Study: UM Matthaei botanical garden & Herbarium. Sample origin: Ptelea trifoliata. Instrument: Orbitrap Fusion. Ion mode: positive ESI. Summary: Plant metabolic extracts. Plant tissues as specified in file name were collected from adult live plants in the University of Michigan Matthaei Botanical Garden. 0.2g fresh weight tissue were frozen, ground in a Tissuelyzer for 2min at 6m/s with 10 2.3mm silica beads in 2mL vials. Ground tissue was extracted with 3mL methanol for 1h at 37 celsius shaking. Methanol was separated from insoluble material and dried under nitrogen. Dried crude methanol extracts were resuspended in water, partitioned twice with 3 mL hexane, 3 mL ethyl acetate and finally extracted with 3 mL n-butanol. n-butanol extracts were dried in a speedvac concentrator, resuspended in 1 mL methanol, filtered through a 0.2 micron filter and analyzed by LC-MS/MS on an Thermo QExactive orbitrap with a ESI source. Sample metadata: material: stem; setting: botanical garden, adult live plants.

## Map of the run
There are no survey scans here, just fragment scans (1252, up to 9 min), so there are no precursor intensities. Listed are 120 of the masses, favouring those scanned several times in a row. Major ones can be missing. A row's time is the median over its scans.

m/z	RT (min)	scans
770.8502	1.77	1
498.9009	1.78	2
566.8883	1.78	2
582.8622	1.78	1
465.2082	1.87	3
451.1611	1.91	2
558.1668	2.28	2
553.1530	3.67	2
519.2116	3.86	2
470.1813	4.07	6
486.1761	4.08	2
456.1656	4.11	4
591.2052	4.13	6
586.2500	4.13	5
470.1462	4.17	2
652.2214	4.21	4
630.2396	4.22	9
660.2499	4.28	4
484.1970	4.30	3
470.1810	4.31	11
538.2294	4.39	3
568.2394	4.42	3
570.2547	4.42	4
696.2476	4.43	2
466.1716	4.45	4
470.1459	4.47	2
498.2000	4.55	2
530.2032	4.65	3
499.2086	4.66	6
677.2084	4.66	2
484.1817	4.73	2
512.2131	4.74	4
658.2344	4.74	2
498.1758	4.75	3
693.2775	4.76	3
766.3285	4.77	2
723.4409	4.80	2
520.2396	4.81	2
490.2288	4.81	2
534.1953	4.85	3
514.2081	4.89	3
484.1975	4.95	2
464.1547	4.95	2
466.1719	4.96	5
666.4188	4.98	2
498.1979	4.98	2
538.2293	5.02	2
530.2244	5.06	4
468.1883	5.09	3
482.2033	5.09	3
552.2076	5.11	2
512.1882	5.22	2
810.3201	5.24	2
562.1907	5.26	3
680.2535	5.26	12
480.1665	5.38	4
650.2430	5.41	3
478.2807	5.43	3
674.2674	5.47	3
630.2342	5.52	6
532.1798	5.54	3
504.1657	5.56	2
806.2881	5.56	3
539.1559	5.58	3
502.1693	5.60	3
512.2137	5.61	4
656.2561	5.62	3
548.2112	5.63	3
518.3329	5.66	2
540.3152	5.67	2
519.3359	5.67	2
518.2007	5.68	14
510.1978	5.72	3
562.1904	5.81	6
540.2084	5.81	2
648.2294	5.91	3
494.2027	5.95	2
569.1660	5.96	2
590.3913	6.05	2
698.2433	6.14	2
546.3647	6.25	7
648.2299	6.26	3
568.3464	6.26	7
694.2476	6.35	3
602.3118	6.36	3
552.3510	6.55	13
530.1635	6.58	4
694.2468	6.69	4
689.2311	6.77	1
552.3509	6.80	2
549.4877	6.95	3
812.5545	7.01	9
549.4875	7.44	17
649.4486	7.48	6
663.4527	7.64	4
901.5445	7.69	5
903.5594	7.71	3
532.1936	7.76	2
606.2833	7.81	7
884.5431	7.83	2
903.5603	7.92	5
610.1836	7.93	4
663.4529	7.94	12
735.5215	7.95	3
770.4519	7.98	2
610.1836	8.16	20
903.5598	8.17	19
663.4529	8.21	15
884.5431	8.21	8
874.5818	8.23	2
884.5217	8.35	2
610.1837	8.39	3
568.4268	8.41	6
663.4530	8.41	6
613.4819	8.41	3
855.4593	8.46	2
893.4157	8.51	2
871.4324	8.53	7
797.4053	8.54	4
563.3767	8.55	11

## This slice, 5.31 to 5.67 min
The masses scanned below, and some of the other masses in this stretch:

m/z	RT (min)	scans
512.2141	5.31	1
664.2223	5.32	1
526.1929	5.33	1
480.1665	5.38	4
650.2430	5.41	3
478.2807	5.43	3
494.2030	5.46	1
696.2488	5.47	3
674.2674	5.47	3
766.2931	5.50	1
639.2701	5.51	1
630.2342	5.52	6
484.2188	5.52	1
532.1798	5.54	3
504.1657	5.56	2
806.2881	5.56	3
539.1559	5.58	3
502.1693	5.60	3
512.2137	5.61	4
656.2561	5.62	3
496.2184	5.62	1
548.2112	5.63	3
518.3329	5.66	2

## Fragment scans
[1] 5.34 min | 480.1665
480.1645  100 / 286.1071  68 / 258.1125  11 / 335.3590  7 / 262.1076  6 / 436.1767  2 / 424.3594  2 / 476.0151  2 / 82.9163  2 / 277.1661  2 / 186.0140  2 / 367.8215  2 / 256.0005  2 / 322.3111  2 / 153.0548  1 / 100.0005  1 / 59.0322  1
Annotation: Tentative composition C26H26NO8+. This scan alone may not settle the call. Confidence 0.73.

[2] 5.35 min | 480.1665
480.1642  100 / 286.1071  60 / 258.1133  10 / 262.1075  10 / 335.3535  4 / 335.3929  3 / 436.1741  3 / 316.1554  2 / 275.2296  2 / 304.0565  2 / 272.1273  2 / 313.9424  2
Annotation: Tentative composition C26H26NO8+. This scan alone may not settle the call. Confidence 0.74.

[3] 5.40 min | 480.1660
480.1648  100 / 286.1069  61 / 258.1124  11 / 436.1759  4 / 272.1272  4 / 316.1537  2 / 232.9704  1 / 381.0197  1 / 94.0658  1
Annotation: Tentative composition C26H26NO8+. This scan alone may not settle the call. Confidence 0.75.

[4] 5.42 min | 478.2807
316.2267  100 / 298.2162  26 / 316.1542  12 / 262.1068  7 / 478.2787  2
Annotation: Mass differences fit C6H10O5 to 316.2267, C6H12O6 to 298.2162. Fragment formulas: 316.2267 C20H30NO2+, 316.1542 C18H22NO4+, 298.2162 C20H28NO+. Ion C26H40NO7+, likely [M+H]+ of C26H39NO7; structure open. Confidence 0.82.

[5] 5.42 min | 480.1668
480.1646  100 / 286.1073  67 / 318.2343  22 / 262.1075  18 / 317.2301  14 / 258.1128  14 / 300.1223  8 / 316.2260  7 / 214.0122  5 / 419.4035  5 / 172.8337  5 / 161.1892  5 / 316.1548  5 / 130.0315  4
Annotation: Fragment formulas: 286.1073 C16H16NO4+, 262.1075 C14H16NO4+, 258.1128 C15H16NO3+. Tentative composition C26H26NO8+. Confidence 0.76.

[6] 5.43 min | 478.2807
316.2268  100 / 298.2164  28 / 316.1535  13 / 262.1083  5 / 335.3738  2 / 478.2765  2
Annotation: Mass differences fit C6H10O5 to 316.2268, C6H12O6 to 298.2164. Peaks explained: 316.2268 C20H30NO2+, 316.1535 C18H22NO4+, 298.2164 C20H28NO+. Ion C26H40NO7+, likely [M+H]+ of C26H39NO7; structure open. Confidence 0.82.

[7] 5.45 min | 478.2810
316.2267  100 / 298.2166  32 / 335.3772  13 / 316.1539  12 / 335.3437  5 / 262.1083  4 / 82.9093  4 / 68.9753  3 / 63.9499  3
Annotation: Mass differences fit C6H12O6 to 298.2166. Fragment formulas: 316.2267 C20H30NO2+, 316.1539 C18H22NO4+, 298.2166 C20H28NO+. Ion C26H40NO7+, likely [M+H]+ of C26H39NO7; structure open. Confidence 0.82.

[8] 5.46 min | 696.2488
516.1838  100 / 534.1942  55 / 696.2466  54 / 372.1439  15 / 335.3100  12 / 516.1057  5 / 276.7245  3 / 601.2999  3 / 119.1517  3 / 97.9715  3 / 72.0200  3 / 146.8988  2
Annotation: Mass differences fit C6H10O5 to 534.1942, C6H12O6 to 516.1838, C12H20O10 to 372.1439. Tentative composition C32H42NO16+. This scan alone may not settle the call. Confidence 0.64.

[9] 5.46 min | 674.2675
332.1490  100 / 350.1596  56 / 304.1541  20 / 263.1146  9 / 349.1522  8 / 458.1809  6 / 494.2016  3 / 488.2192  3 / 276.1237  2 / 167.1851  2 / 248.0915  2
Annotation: Assigned product ions: 350.1596 C18H24NO6+, 332.1490 C18H22NO5+, 304.1541 C17H22NO4+. Tentative composition C30H44NO16+. Confidence 0.58.

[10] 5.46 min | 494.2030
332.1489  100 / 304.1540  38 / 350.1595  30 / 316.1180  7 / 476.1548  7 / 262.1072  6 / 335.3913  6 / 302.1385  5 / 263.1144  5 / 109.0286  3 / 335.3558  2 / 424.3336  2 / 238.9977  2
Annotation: Fragments: 350.1595 C18H24NO6+, 332.1489 C18H22NO5+, 316.1180 C17H18NO5+, 304.1540 C17H22NO4+, 302.1385 C17H20NO4+, 262.1072 C14H16NO4+. Ion formula C24H32NO10+; adduct and structure open. Confidence 0.97.

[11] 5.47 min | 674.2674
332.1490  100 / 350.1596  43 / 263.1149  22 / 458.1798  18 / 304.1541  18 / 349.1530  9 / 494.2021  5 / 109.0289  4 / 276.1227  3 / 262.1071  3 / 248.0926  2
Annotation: Assigned product ions: 494.2021 C24H32NO10+, 350.1596 C18H24NO6+, 332.1490 C18H22NO5+, 304.1541 C17H22NO4+. Tentative composition C30H44NO16+. Confidence 0.58.

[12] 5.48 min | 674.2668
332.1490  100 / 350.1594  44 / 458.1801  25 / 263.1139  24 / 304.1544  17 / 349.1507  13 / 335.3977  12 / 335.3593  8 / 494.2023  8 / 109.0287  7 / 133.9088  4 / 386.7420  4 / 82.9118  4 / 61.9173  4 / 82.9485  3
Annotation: Mass differences fit C12H20O10 to 350.1594. Tentative composition C30H44NO16+. Confidence 0.58.

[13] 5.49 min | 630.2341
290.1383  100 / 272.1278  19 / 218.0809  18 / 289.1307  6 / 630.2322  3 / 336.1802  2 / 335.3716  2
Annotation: Candidate ion formulas, none certain: C35H36NO10+, score 0.42. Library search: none.

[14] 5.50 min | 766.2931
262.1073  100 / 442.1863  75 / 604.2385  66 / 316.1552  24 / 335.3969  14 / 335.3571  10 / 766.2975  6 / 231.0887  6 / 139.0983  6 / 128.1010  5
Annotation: Mass differences fit C6H10O5 to 604.2385, C12H20O10 to 442.1863. Tentative composition C34H49NNaO17+. Another ion of the same compound would help confirm this. Confidence 0.59.

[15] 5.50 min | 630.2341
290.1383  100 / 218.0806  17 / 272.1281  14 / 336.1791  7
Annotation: Candidate ion formulas, none certain: C35H36NO10+, score 0.60. If C35H36NO10+: fragment formulas: 290.1383 C16H20NO4+, 272.1281 C16H18NO3+, 218.0806 C12H12NO3+. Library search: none.

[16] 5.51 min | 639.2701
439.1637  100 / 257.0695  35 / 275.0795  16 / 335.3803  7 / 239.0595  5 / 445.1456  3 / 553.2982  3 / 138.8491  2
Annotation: Candidate ion formulas, none certain: C23H44N4NaO15+, score 0.16. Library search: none.

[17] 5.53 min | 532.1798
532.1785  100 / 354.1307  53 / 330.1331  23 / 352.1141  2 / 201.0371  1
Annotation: Tentative composition C24H31NNaO11+. Another ion of the same compound would help confirm this. Confidence 0.82.

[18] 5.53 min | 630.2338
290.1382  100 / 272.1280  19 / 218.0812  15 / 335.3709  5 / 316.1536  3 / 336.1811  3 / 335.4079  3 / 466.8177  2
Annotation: Candidate ion formulas, none certain: C35H36NO10+, score 0.60. If C35H36NO10+: peaks explained: 290.1382 C16H20NO4+, 272.1280 C16H18NO3+, 218.0812 C12H12NO3+. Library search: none.

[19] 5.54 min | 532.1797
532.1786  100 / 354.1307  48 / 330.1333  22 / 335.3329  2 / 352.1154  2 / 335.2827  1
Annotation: Tentative composition C24H31NNaO11+. Another ion of the same compound would help confirm this. Confidence 0.79.

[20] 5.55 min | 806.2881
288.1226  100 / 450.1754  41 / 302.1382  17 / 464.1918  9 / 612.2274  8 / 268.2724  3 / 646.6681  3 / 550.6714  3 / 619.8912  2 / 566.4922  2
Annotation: Tentative composition C38H48NO18+. Another ion of the same compound would help confirm this. Confidence 0.64.

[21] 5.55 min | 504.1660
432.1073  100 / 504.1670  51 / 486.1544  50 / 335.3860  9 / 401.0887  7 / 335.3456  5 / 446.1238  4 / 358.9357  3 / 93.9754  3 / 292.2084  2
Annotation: Mass differences fit H2O to 486.1544. Candidate ion formulas, none certain: C28H26NO8+, score 0.89. Top candidate: [M+H]+ of C28H25NO8. If C28H26NO8+: fragment formulas: 486.1544 C28H24NO7+, 432.1073 C24H18NO7+. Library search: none.

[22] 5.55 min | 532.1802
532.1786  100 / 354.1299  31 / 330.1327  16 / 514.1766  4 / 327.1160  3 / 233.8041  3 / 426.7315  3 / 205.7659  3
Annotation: Tentative composition C24H31NNaO11+. Another ion of the same compound would help confirm this. Confidence 0.78.

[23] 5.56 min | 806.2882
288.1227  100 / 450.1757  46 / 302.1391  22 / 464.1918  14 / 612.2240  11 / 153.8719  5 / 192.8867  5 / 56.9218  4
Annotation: Tentative composition C38H48NO18+. Another ion of the same compound would help confirm this. Confidence 0.58.

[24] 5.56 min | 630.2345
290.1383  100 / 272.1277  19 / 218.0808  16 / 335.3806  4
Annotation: Candidate ion formulas, none certain: C35H36NO10+, score 0.40. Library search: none.

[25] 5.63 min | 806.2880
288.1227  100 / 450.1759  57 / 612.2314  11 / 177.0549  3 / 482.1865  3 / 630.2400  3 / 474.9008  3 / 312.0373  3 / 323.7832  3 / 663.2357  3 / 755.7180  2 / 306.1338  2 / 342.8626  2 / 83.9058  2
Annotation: Tentative composition C38H48NO18+. Another ion of the same compound would help confirm this. Confidence 0.58.

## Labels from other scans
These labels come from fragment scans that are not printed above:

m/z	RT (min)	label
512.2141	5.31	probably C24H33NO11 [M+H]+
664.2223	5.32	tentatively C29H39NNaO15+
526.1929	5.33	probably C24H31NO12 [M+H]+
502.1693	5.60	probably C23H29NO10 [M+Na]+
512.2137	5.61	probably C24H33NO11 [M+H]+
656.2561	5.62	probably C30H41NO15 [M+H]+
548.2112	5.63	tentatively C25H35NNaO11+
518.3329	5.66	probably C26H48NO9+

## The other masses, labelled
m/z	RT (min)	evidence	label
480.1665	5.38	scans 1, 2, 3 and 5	tentatively C26H26NO8+
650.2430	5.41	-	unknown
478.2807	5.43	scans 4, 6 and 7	probably C26H39NO7 [M+H]+
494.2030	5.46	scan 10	C24H32NO10+
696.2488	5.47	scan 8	tentatively C32H42NO16+
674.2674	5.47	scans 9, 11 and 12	tentatively C30H44NO16+
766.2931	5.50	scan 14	tentatively C34H49NNaO17+
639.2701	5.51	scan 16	unknown
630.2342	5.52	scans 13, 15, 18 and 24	unknown
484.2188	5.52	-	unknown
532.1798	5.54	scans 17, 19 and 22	tentatively C24H31NNaO11+
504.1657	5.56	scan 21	unknown
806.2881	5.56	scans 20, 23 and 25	tentatively C38H48NO18+
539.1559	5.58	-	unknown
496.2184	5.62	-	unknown